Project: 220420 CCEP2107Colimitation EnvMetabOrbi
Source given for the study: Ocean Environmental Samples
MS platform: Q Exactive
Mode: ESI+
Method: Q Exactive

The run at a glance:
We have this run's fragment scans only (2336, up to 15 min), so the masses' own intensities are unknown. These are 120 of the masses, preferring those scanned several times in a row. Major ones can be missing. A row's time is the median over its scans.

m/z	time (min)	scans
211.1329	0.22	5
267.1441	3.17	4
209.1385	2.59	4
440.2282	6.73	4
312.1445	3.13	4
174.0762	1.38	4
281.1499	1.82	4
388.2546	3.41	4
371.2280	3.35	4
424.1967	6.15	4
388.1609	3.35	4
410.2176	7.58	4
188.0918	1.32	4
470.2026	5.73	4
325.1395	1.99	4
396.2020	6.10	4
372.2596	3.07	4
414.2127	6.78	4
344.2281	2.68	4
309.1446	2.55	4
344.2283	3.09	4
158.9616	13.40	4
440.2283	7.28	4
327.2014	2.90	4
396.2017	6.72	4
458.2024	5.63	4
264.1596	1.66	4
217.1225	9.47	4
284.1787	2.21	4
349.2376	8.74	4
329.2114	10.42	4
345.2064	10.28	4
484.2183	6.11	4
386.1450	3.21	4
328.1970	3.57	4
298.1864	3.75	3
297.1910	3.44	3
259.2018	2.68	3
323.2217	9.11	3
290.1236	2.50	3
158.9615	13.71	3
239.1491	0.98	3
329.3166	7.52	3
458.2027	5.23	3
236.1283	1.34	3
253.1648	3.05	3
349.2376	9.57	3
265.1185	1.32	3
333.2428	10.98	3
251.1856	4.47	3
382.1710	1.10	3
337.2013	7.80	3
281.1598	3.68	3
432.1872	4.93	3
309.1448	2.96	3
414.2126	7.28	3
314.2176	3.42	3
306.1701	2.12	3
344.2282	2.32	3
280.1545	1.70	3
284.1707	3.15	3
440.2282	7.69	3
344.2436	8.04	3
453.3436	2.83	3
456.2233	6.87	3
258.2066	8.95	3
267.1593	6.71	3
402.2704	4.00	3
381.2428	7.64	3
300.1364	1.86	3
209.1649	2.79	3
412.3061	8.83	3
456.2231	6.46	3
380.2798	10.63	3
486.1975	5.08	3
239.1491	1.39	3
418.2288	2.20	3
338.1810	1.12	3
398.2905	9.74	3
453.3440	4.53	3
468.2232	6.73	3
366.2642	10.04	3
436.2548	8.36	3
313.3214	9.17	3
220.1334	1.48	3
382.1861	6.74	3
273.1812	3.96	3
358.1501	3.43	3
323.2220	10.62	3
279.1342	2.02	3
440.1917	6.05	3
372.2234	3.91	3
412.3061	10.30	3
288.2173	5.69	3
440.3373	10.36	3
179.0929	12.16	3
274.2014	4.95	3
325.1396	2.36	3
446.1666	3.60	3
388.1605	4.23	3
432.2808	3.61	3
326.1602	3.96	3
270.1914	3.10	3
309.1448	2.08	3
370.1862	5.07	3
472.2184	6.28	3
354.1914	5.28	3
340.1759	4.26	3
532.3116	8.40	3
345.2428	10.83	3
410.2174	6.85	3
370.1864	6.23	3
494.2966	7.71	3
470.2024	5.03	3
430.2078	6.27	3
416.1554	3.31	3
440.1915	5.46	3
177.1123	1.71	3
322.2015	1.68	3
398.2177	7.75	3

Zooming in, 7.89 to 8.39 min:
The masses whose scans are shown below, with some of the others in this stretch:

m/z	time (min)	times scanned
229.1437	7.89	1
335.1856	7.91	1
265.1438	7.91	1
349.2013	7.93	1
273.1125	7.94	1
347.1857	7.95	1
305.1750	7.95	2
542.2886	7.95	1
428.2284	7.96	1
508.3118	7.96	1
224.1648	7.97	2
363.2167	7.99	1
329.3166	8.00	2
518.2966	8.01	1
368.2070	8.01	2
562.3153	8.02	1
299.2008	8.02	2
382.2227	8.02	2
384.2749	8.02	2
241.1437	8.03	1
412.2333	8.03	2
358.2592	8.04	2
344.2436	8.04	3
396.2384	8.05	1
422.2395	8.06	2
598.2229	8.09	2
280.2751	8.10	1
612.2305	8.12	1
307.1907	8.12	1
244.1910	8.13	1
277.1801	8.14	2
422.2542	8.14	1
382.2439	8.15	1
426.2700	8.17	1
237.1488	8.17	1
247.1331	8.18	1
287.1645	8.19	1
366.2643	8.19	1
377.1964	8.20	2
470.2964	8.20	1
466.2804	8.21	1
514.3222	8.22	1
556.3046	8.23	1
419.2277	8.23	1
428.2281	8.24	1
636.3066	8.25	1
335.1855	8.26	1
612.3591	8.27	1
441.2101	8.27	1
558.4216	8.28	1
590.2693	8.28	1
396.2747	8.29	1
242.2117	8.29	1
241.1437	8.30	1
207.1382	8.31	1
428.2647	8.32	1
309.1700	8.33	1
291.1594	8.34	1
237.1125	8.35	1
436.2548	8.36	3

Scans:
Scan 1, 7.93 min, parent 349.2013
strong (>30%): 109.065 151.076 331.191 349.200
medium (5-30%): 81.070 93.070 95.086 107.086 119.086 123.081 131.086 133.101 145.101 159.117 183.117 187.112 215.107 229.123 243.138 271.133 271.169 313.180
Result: Composition C20H29O5+; not identified further. Confidence 0.99.
Annotated peaks: 81.070 = C6H9+; 93.070 = C7H9+; 95.086 = C7H11+; 107.086 = C8H11+; 109.065 = C7H9O+; 119.086 = C9H11+; 123.081 = C8H11O+; 131.086 = C10H11+; 133.101 = C10H13+; 145.101 = C11H13+; 151.076 = C9H11O2+; 159.117 = C12H15+; 183.117 = C14H15+; 187.112 = C13H15O+; 215.107 = C14H15O2+; 229.123 = C15H17O2+; 243.138 = C16H19O2+; 271.133 = C17H19O3+; 271.169 = C18H23O2+; 313.180 = C20H25O3+; 331.191 = C20H27O4+; 349.200 = C20H29O5+ precursor

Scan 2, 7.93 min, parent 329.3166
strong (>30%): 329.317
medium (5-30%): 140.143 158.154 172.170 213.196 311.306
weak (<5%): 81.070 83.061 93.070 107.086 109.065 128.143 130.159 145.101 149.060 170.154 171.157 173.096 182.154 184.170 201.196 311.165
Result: Likely formula C19H40N2O2 ([M+H]+, ion C19H41N2O2+). Confidence 0.94. Likely class: Carboxylic acids and derivatives.
Annotated peaks: 81.070 = C6H9+; 83.061 = C4H7N2+; 93.070 = C7H9+; 107.086 = C8H11+; 109.065 = C7H9O+; 128.143 = C8H18N+; 130.159 = C8H20N+; 140.143 = C9H18N+; 145.101 = C11H13+; 158.154 = C9H20NO+; 170.154 = C10H20NO+; 172.170 = C10H22NO+; 184.170 = C11H22NO+; 201.196 = C11H25N2O+; 213.196 = C12H25N2O+; 311.306 = C19H39N2O+; 329.317 = C19H41N2O2+ precursor
Structure candidates for C19H40N2O2 [M+H]+, most likely first: CCCCCCCCNC(=O)CCNCCC(O)CCCCC (in silico), p=11%; none of these, p=89%

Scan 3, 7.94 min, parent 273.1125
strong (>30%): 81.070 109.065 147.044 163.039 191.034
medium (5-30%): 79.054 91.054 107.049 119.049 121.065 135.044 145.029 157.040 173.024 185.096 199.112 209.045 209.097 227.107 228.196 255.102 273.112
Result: Composition C16H17O4+; not identified further. Confidence 1.00.
Annotated peaks: 79.054 = C6H7+; 81.070 = C6H9+; 91.054 = C7H7+; 107.049 = C7H7O+; 109.065 = C7H9O+; 119.049 = C8H7O+; 121.065 = C8H9O+; 135.044 = C8H7O2+; 145.029 = C9H5O2+; 147.044 = C9H7O2+; 163.039 = C9H7O3+; 185.096 = C13H13O+; 191.034 = C10H7O4+; 199.112 = C14H15O+; 209.097 = C15H13O+; 227.107 = C15H15O2+; 255.102 = C16H15O3+; 273.112 = C16H17O4+ precursor

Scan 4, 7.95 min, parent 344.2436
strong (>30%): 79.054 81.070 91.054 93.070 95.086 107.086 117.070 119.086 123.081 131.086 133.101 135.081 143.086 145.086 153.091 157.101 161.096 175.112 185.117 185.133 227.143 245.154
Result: Composition C18H34NO5+; not identified further. Confidence 0.97.
Annotated peaks: 79.054 = C6H7+; 81.070 = C6H9+; 91.054 = C7H7+; 93.070 = C7H9+; 95.086 = C7H11+; 107.086 = C8H11+; 117.070 = C9H9+; 119.086 = C9H11+; 123.081 = C8H11O+; 131.086 = C10H11+; 133.101 = C10H13+; 135.081 = C9H11O+; 143.086 = C11H11+; 145.086 = C7H13O3+; 153.091 = C9H13O2+; 157.101 = C12H13+; 161.096 = C11H13O+; 175.112 = C12H15O+; 185.117 = C10H17O3+; 185.133 = C14H17+; 227.143 = C16H19O+; 245.154 = C16H21O2+

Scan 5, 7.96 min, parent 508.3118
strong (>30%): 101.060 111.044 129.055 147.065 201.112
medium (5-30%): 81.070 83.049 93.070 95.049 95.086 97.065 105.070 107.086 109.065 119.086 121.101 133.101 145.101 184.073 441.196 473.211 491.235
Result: Likely formula C24H42O10 ([M+NH4]+, ion C24H46NO10+). Confidence 0.94.
Annotated peaks: 81.070 = C6H9+; 83.049 = C5H7O+; 93.070 = C7H9+; 95.049 = C6H7O+; 95.086 = C7H11+; 97.065 = C6H9O+; 101.060 = C5H9O2+; 105.070 = C8H9+; 107.086 = C8H11+; 109.065 = C7H9O+; 111.044 = C6H7O2+; 119.086 = C9H11+; 121.101 = C9H13+; 129.055 = C6H9O3+; 133.101 = C10H13+; 145.101 = C11H13+; 147.065 = C6H11O4+; 201.112 = C10H17O4+
Structure candidates for C24H42O10 [M+NH4]+, most likely first: O=C(CCCCC(=O)OCCCCOC(=O)CCCCC(=O)OCCCCO)OCCCCO, p=16%; none of these, p=84%

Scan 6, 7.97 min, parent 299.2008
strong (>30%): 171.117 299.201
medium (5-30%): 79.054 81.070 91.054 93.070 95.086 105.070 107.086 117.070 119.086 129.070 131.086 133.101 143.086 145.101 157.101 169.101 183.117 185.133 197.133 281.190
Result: Composition C20H27O2+; not identified further. Confidence 1.00.
Annotated peaks: 79.054 = C6H7+; 81.070 = C6H9+; 91.054 = C7H7+; 93.070 = C7H9+; 95.086 = C7H11+; 105.070 = C8H9+; 107.086 = C8H11+; 117.070 = C9H9+; 119.086 = C9H11+; 129.070 = C10H9+; 131.086 = C10H11+; 133.101 = C10H13+; 143.086 = C11H11+; 145.101 = C11H13+; 157.101 = C12H13+; 169.101 = C13H13+; 171.117 = C13H15+; 183.117 = C14H15+; 185.133 = C14H17+; 197.133 = C15H17+; 281.190 = C20H25O+; 299.201 = C20H27O2+ precursor

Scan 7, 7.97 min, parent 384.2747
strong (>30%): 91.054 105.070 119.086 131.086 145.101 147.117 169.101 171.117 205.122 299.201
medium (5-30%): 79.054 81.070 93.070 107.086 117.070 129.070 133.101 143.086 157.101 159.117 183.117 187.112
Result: Likely formula C21H34O5 ([M+NH4]+, ion C21H38NO5+). Confidence 0.99.
Annotated peaks: 79.054 = C6H7+; 81.070 = C6H9+; 91.054 = C7H7+; 93.070 = C7H9+; 105.070 = C8H9+; 107.086 = C8H11+; 117.070 = C9H9+; 119.086 = C9H11+; 129.070 = C10H9+; 131.086 = C10H11+; 133.101 = C10H13+; 143.086 = C11H11+; 145.101 = C11H13+; 147.117 = C11H15+; 157.101 = C12H13+; 159.117 = C12H15+; 169.101 = C13H13+; 171.117 = C13H15+; 183.117 = C14H15+; 187.112 = C13H15O+; 205.122 = C13H17O2+; 299.201 = C20H27O2+

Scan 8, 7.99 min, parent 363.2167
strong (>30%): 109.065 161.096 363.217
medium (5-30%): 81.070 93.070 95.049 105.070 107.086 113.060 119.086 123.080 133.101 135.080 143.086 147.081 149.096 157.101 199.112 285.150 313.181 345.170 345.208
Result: Composition C21H31O5+; not identified further. Confidence 1.00.
Annotated peaks: 81.070 = C6H9+; 93.070 = C7H9+; 95.049 = C6H7O+; 105.070 = C8H9+; 107.086 = C8H11+; 109.065 = C7H9O+; 113.060 = C6H9O2+; 119.086 = C9H11+; 123.080 = C8H11O+; 133.101 = C10H13+; 135.080 = C9H11O+; 143.086 = C11H11+; 147.081 = C10H11O+; 149.096 = C10H13O+; 157.101 = C12H13+; 161.096 = C11H13O+; 199.112 = C14H15O+; 285.150 = C18H21O3+; 363.217 = C21H31O5+ precursor

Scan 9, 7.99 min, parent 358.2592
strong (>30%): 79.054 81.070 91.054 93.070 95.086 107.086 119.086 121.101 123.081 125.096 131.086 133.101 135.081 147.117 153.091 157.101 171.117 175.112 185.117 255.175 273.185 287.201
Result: Composition C19H36NO5+; not identified further. Confidence 1.00.
Annotated peaks: 79.054 = C6H7+; 81.070 = C6H9+; 91.054 = C7H7+; 93.070 = C7H9+; 95.086 = C7H11+; 107.086 = C8H11+; 119.086 = C9H11+; 121.101 = C9H13+; 123.081 = C8H11O+; 125.096 = C8H13O+; 131.086 = C10H11+; 133.101 = C10H13+; 135.081 = C9H11O+; 147.117 = C11H15+; 153.091 = C9H13O2+; 157.101 = C12H13+; 171.117 = C13H15+; 175.112 = C12H15O+; 185.117 = C10H17O3+; 255.175 = C18H23O+; 273.185 = C18H25O2+; 287.201 = C19H27O2+

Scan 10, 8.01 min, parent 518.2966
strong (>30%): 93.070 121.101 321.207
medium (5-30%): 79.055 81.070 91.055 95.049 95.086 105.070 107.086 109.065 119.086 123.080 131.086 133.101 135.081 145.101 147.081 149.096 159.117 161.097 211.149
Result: Likely formula C25H40O10 ([M+NH4]+, ion C25H44NO10+). Confidence 0.95.
Annotated peaks: 79.055 = C6H7+; 81.070 = C6H9+; 91.055 = C7H7+; 93.070 = C7H9+; 95.049 = C6H7O+; 95.086 = C7H11+; 105.070 = C8H9+; 107.086 = C8H11+; 109.065 = C7H9O+; 119.086 = C9H11+; 121.101 = C9H13+; 123.080 = C8H11O+; 131.086 = C10H11+; 133.101 = C10H13+; 135.081 = C9H11O+; 145.101 = C11H13+; 147.081 = C10H11O+; 149.096 = C10H13O+; 159.117 = C12H15+; 161.097 = C11H13O+; 211.149 = C16H19+; 321.207 = C19H29O4+

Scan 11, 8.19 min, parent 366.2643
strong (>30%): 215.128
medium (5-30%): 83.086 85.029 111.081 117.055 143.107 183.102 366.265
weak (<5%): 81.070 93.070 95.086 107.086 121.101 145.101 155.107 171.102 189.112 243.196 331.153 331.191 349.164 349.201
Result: Composition C21H36NO4+; not identified further. Confidence 0.95.
Annotated peaks: 83.086 = C6H11+; 85.029 = C4H5O2+; 93.070 = C7H9+; 95.086 = C7H11+; 111.081 = C7H11O+; 117.055 = C5H9O3+; 143.107 = C8H15O2+; 155.107 = C9H15O2+; 171.102 = C9H15O3+; 183.102 = C10H15O3+; 215.128 = C11H19O4+; 366.265 = C21H36NO4+ precursor

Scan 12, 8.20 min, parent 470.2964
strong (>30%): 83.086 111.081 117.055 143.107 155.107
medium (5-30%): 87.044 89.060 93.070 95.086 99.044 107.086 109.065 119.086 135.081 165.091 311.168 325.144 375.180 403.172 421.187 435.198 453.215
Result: Likely formula C21H40O10 ([M+NH4]+, ion C21H44NO10+). Confidence 0.97.
Annotated peaks: 83.086 = C6H11+; 87.044 = C4H7O2+; 89.060 = C4H9O2+; 93.070 = C7H9+; 95.086 = C7H11+; 99.044 = C5H7O2+; 107.086 = C8H11+; 109.065 = C7H9O+; 111.081 = C7H11O+; 117.055 = C5H9O3+; 119.086 = C9H11+; 135.081 = C9H11O+; 143.107 = C8H15O2+; 155.107 = C9H15O2+; 165.091 = C10H13O2+

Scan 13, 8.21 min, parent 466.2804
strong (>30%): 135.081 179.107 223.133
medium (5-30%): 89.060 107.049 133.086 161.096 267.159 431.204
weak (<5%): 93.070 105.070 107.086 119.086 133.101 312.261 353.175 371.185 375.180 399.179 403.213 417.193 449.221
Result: Likely formula C25H36O7 ([M+NH4]+, ion C25H40NO7+). Confidence 1.00. Likely class: Benzene and substituted derivatives.
Annotated peaks: 107.049 = C7H7O+; 135.081 = C9H11O+; 161.096 = C11H13O+; 179.107 = C11H15O2+; 223.133 = C13H19O3+; 267.159 = C15H23O4+; 371.185 = C22H27O5+
Structure candidates for C25H36O7 [M+NH4]+, most likely first: CC(C)(c1ccc(OCCOCCO)cc1)c1ccc(OCCOCCOCCO)cc1 (in silico), p=13%; CC(C)(c1ccc(OCCOCCO)cc1)c1ccc(OCCOCCO)c(CCO)c1, p=5%; none of these, p=82%

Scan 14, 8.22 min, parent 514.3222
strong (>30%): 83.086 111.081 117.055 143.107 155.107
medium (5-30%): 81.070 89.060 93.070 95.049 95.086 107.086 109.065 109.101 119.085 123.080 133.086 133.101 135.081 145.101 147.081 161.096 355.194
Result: Likely formula C23H44O11 ([M+NH4]+, ion C23H48NO11+). Confidence 0.94.
Annotated peaks: 81.070 = C6H9+; 83.086 = C6H11+; 89.060 = C4H9O2+; 93.070 = C7H9+; 95.049 = C6H7O+; 95.086 = C7H11+; 107.086 = C8H11+; 109.065 = C7H9O+; 109.101 = C8H13+; 111.081 = C7H11O+; 117.055 = C5H9O3+; 119.085 = C9H11+; 123.080 = C8H11O+; 133.086 = C6H13O3+; 133.101 = C10H13+; 135.081 = C9H11O+; 143.107 = C8H15O2+; 145.101 = C11H13+; 147.081 = C10H11O+; 155.107 = C9H15O2+; 161.096 = C11H13O+

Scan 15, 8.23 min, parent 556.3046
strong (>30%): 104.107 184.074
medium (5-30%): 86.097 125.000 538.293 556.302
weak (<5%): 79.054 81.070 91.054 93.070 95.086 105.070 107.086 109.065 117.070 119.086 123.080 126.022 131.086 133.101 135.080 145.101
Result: Likely formula C28H46NO8P ([M+H]+, ion C28H47NO8P+). Confidence 0.74. Likely class: Glycerophospholipids.
Annotated peaks: 86.097 = C5H12N+; 104.107 = C5H14NO+; 125.000 = C2H6O4P+; 184.074 = C5H15NO4P+; 538.293 = C28H45NO7P+; 556.302 = C28H47NO8P+ precursor

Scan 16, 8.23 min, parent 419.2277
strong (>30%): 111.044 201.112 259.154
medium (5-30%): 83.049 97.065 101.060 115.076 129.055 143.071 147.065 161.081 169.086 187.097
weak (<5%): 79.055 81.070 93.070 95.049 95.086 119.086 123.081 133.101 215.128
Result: Likely (AA-BD)2 linear, O=C(O)CCCCC(=O)OCCCCOC(=O)CCCCC(=O)OCCCCO or a close isomer (C20H34O9, [M+H]+). Confidence 0.81.
Annotated peaks: 83.049 = C5H7O+; 97.065 = C6H9O+; 101.060 = C5H9O2+; 111.044 = C6H7O2+; 115.076 = C6H11O2+; 129.055 = C6H9O3+; 143.071 = C7H11O3+; 147.065 = C6H11O4+; 161.081 = C7H13O4+; 169.086 = C9H13O3+; 187.097 = C9H15O4+; 201.112 = C10H17O4+; 259.154 = C13H23O5+

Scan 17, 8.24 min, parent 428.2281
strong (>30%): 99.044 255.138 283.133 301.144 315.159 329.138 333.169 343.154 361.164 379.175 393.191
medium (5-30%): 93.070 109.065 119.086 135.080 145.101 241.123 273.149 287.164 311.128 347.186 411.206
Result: Likely formula C21H30O8 ([M+NH4]+, ion C21H34NO8+). Confidence 0.97.
Annotated peaks: 93.070 = C7H9+; 99.044 = C5H7O2+; 109.065 = C7H9O+; 119.086 = C9H11+; 135.080 = C9H11O+; 145.101 = C11H13+; 283.133 = C18H19O3+; 287.164 = C18H23O3+; 301.144 = C18H21O4+; 311.128 = C19H19O4+; 315.159 = C19H23O4+; 329.138 = C19H21O5+; 333.169 = C19H25O5+; 343.154 = C20H23O5+; 347.186 = C20H27O5+; 361.164 = C20H25O6+; 379.175 = C20H27O7+; 393.191 = C21H29O7+

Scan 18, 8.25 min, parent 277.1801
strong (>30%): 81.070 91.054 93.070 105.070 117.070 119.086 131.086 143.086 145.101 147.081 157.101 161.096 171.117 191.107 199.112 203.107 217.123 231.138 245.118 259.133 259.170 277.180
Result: Composition C17H25O3+; not identified further. Confidence 1.00.
Annotated peaks: 81.070 = C6H9+; 91.054 = C7H7+; 93.070 = C7H9+; 105.070 = C8H9+; 117.070 = C9H9+; 119.086 = C9H11+; 131.086 = C10H11+; 143.086 = C11H11+; 145.101 = C11H13+; 147.081 = C10H11O+; 157.101 = C12H13+; 161.096 = C11H13O+; 171.117 = C13H15+; 191.107 = C12H15O2+; 199.112 = C14H15O+; 203.107 = C13H15O2+; 217.123 = C14H17O2+; 231.138 = C15H19O2+; 259.170 = C17H23O2+; 277.180 = C17H25O3+ precursor

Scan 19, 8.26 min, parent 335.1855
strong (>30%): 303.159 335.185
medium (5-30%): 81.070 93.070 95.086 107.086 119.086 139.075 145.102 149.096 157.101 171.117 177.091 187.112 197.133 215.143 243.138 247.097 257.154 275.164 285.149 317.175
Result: Composition C19H27O5+; not identified further. Confidence 1.00.
Annotated peaks: 81.070 = C6H9+; 93.070 = C7H9+; 95.086 = C7H11+; 107.086 = C8H11+; 119.086 = C9H11+; 139.075 = C8H11O2+; 145.102 = C11H13+; 149.096 = C10H13O+; 157.101 = C12H13+; 171.117 = C13H15+; 177.091 = C11H13O2+; 187.112 = C13H15O+; 197.133 = C15H17+; 215.143 = C15H19O+; 243.138 = C16H19O2+; 247.097 = C14H15O4+; 257.154 = C17H21O2+; 275.164 = C17H23O3+; 285.149 = C18H21O3+; 303.159 = C18H23O4+; 317.175 = C19H25O4+; 335.185 = C19H27O5+ precursor

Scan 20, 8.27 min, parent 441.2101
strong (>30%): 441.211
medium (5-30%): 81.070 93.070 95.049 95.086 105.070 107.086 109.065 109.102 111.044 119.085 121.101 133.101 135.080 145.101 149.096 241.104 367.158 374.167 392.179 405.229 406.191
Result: Elutes with scan 16, and together they fit one molecule, C20H34O9, as [M+H]+ there and [M+Na]+ here. So this ion is probably C20H34NaO9+.
Annotated peaks: 81.070 = C6H9+; 93.070 = C7H9+; 95.049 = C6H7O+; 95.086 = C7H11+; 105.070 = C8H9+; 107.086 = C8H11+; 109.065 = C7H9O+; 109.102 = C8H13+; 111.044 = C6H7O2+; 119.085 = C9H11+; 121.101 = C9H13+; 133.101 = C10H13+; 135.080 = C9H11O+; 145.101 = C11H13+; 149.096 = C10H13O+; 441.211 = C20H34NaO9+ precursor

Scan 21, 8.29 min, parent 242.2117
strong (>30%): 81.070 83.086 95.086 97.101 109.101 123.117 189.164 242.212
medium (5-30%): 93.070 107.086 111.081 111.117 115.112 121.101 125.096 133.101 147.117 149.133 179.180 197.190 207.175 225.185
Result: Composition C14H28NO2+; not identified further. Confidence 1.00.
Annotated peaks: 81.070 = C6H9+; 83.086 = C6H11+; 93.070 = C7H9+; 95.086 = C7H11+; 97.101 = C7H13+; 107.086 = C8H11+; 109.101 = C8H13+; 111.081 = C7H11O+; 111.117 = C8H15+; 115.112 = C7H15O+; 121.101 = C9H13+; 123.117 = C9H15+; 125.096 = C8H13O+; 133.101 = C10H13+; 147.117 = C11H15+; 149.133 = C11H17+; 179.180 = C13H23+; 189.164 = C14H21+; 197.190 = C13H25O+; 207.175 = C14H23O+; 225.185 = C14H25O2+; 242.212 = C14H28NO2+ precursor

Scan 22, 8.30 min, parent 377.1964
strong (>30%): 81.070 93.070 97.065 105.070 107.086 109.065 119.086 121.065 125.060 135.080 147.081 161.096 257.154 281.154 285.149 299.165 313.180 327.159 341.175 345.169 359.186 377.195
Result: Composition C21H29O6+; not identified further. Confidence 1.00. Likely class: Prenol lipids.
Annotated peaks: 81.070 = C6H9+; 93.070 = C7H9+; 97.065 = C6H9O+; 105.070 = C8H9+; 107.086 = C8H11+; 109.065 = C7H9O+; 119.086 = C9H11+; 121.065 = C8H9O+; 125.060 = C7H9O2+; 135.080 = C9H11O+; 147.081 = C10H11O+; 161.096 = C11H13O+; 257.154 = C17H21O2+; 281.154 = C19H21O2+; 285.149 = C18H21O3+; 299.165 = C19H23O3+; 313.180 = C20H25O3+; 327.159 = C20H23O4+; 341.175 = C21H25O4+; 345.169 = C20H25O5+; 359.186 = C21H27O5+; 377.195 = C21H29O6+ precursor

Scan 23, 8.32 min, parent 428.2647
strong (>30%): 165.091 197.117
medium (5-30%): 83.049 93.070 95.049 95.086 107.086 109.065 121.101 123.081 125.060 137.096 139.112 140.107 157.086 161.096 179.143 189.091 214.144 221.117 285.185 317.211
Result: Composition C22H38NO7+; not identified further. Confidence 1.00.
Annotated peaks: 83.049 = C5H7O+; 93.070 = C7H9+; 95.049 = C6H7O+; 95.086 = C7H11+; 107.086 = C8H11+; 109.065 = C7H9O+; 121.101 = C9H13+; 123.081 = C8H11O+; 125.060 = C7H9O2+; 137.096 = C9H13O+; 139.112 = C9H15O+; 140.107 = C8H14NO+; 157.086 = C8H13O3+; 161.096 = C11H13O+; 165.091 = C10H13O2+; 179.143 = C12H19O+; 189.091 = C12H13O2+; 197.117 = C11H17O3+; 214.144 = C11H20NO3+; 221.117 = C13H17O3+; 285.185 = C19H25O2+; 317.211 = C20H29O3+

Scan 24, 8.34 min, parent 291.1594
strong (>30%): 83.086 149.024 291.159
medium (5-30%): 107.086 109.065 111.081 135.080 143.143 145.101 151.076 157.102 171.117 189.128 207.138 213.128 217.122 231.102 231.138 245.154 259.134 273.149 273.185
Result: Composition C17H23O4+; not identified further. Confidence 1.00.
Annotated peaks: 83.086 = C6H11+; 107.086 = C8H11+; 109.065 = C7H9O+; 111.081 = C7H11O+; 135.080 = C9H11O+; 143.143 = C9H19O+; 145.101 = C11H13+; 149.024 = C8H5O3+; 151.076 = C9H11O2+; 157.102 = C12H13+; 171.117 = C13H15+; 189.128 = C13H17O+; 207.138 = C13H19O2+; 213.128 = C15H17O+; 217.122 = C14H17O2+; 231.102 = C14H15O3+; 231.138 = C15H19O2+; 245.154 = C16H21O2+; 259.134 = C16H19O3+; 273.149 = C17H21O3+; 291.159 = C17H23O4+ precursor

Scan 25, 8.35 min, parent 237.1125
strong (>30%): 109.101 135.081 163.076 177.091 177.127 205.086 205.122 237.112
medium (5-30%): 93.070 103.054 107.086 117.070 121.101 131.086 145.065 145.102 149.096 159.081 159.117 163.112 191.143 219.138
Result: Composition C13H17O4+; not identified further. Confidence 1.00.
Annotated peaks: 93.070 = C7H9+; 103.054 = C8H7+; 107.086 = C8H11+; 109.101 = C8H13+; 117.070 = C9H9+; 121.101 = C9H13+; 131.086 = C10H11+; 135.081 = C9H11O+; 145.065 = C10H9O+; 145.102 = C11H13+; 149.096 = C10H13O+; 159.081 = C11H11O+; 159.117 = C12H15+; 163.076 = C10H11O2+; 163.112 = C11H15O+; 177.091 = C11H13O2+; 205.086 = C12H13O3+; 237.112 = C13H17O4+ precursor

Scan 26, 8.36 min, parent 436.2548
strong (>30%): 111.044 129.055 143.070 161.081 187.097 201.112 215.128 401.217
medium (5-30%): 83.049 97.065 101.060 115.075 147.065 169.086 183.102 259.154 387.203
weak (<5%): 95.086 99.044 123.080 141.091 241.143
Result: Likely formula C20H34O9 ([M+NH4]+, ion C20H38NO9+). Confidence 1.00.
Annotated peaks: 83.049 = C5H7O+; 97.065 = C6H9O+; 101.060 = C5H9O2+; 111.044 = C6H7O2+; 115.075 = C6H11O2+; 129.055 = C6H9O3+; 143.070 = C7H11O3+; 147.065 = C6H11O4+; 161.081 = C7H13O4+; 169.086 = C9H13O3+; 183.102 = C10H15O3+; 187.097 = C9H15O4+; 201.112 = C10H17O4+; 215.128 = C11H19O4+; 241.143 = C13H21O4+; 259.154 = C13H23O5+; 387.203 = C19H31O8+; 401.217 = C20H33O8+

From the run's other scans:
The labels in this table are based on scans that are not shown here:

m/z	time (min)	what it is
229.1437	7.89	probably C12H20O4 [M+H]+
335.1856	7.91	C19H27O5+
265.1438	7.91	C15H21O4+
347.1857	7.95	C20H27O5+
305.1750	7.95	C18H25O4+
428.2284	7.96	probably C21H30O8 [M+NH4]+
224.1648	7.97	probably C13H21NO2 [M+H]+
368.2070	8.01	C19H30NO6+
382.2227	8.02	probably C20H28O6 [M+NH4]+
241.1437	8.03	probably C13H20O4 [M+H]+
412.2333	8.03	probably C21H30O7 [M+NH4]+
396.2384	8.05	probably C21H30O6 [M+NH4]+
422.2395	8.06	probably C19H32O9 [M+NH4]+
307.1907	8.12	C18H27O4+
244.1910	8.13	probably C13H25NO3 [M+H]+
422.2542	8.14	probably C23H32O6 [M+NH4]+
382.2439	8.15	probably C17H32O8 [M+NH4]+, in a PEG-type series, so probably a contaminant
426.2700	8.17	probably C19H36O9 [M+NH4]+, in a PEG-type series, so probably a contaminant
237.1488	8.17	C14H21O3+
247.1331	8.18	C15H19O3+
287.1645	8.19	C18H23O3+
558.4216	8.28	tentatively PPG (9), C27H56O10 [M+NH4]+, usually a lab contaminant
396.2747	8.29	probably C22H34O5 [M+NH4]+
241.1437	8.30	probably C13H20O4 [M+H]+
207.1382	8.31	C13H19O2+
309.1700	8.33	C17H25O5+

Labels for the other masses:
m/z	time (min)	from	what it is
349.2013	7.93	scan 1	C20H29O5+
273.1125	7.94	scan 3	C16H17O4+
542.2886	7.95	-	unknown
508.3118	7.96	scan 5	probably C24H42O10 [M+NH4]+
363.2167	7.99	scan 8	C21H31O5+
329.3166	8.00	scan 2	probably C19H40N2O2 [M+H]+
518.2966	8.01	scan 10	probably C25H40O10 [M+NH4]+
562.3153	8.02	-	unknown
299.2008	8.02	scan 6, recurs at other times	C20H27O2+ (perhaps background, or a peak's tail)
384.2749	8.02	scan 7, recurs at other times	probably C21H34O5 [M+NH4]+ (perhaps background, or a peak's tail)
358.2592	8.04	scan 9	C19H36NO5+
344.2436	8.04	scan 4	C18H34NO5+
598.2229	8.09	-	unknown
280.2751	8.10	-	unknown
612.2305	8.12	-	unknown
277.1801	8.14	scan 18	C17H25O3+
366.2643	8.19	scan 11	C21H36NO4+
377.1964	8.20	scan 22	C21H29O6+
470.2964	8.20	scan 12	probably C21H40O10 [M+NH4]+, in a PEG-type series, so probably a contaminant
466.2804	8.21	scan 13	probably C25H36O7 [M+NH4]+
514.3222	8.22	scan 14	probably C23H44O11 [M+NH4]+, in a PEG-type series, so probably a contaminant
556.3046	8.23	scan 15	probably C28H46NO8P [M+H]+
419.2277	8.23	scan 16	likely (AA-BD)2 linear or an isomer, C20H34O9 [M+H]+, usually a lab contaminant
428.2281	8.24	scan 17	probably C21H30O8 [M+NH4]+
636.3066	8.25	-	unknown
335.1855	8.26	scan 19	C19H27O5+
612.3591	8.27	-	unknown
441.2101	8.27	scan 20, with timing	probably [M+Na]+ of the molecule that gives 419.2277 (likely (AA-BD)2 linear or an isomer), usually a lab contaminant
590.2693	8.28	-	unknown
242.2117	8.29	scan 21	C14H28NO2+
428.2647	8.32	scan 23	C22H38NO7+
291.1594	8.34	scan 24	C17H23O4+
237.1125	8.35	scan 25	C13H17O4+
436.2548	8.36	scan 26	probably C20H34O9 [M+NH4]+

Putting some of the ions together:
- At 8.23 min, 2 masses probably come from one molecule, likely (AA-BD)2 linear or an isomer (C20H34O9), usually a lab contaminant: 419.2277 [M+H]+ and 441.2101 [M+Na]+.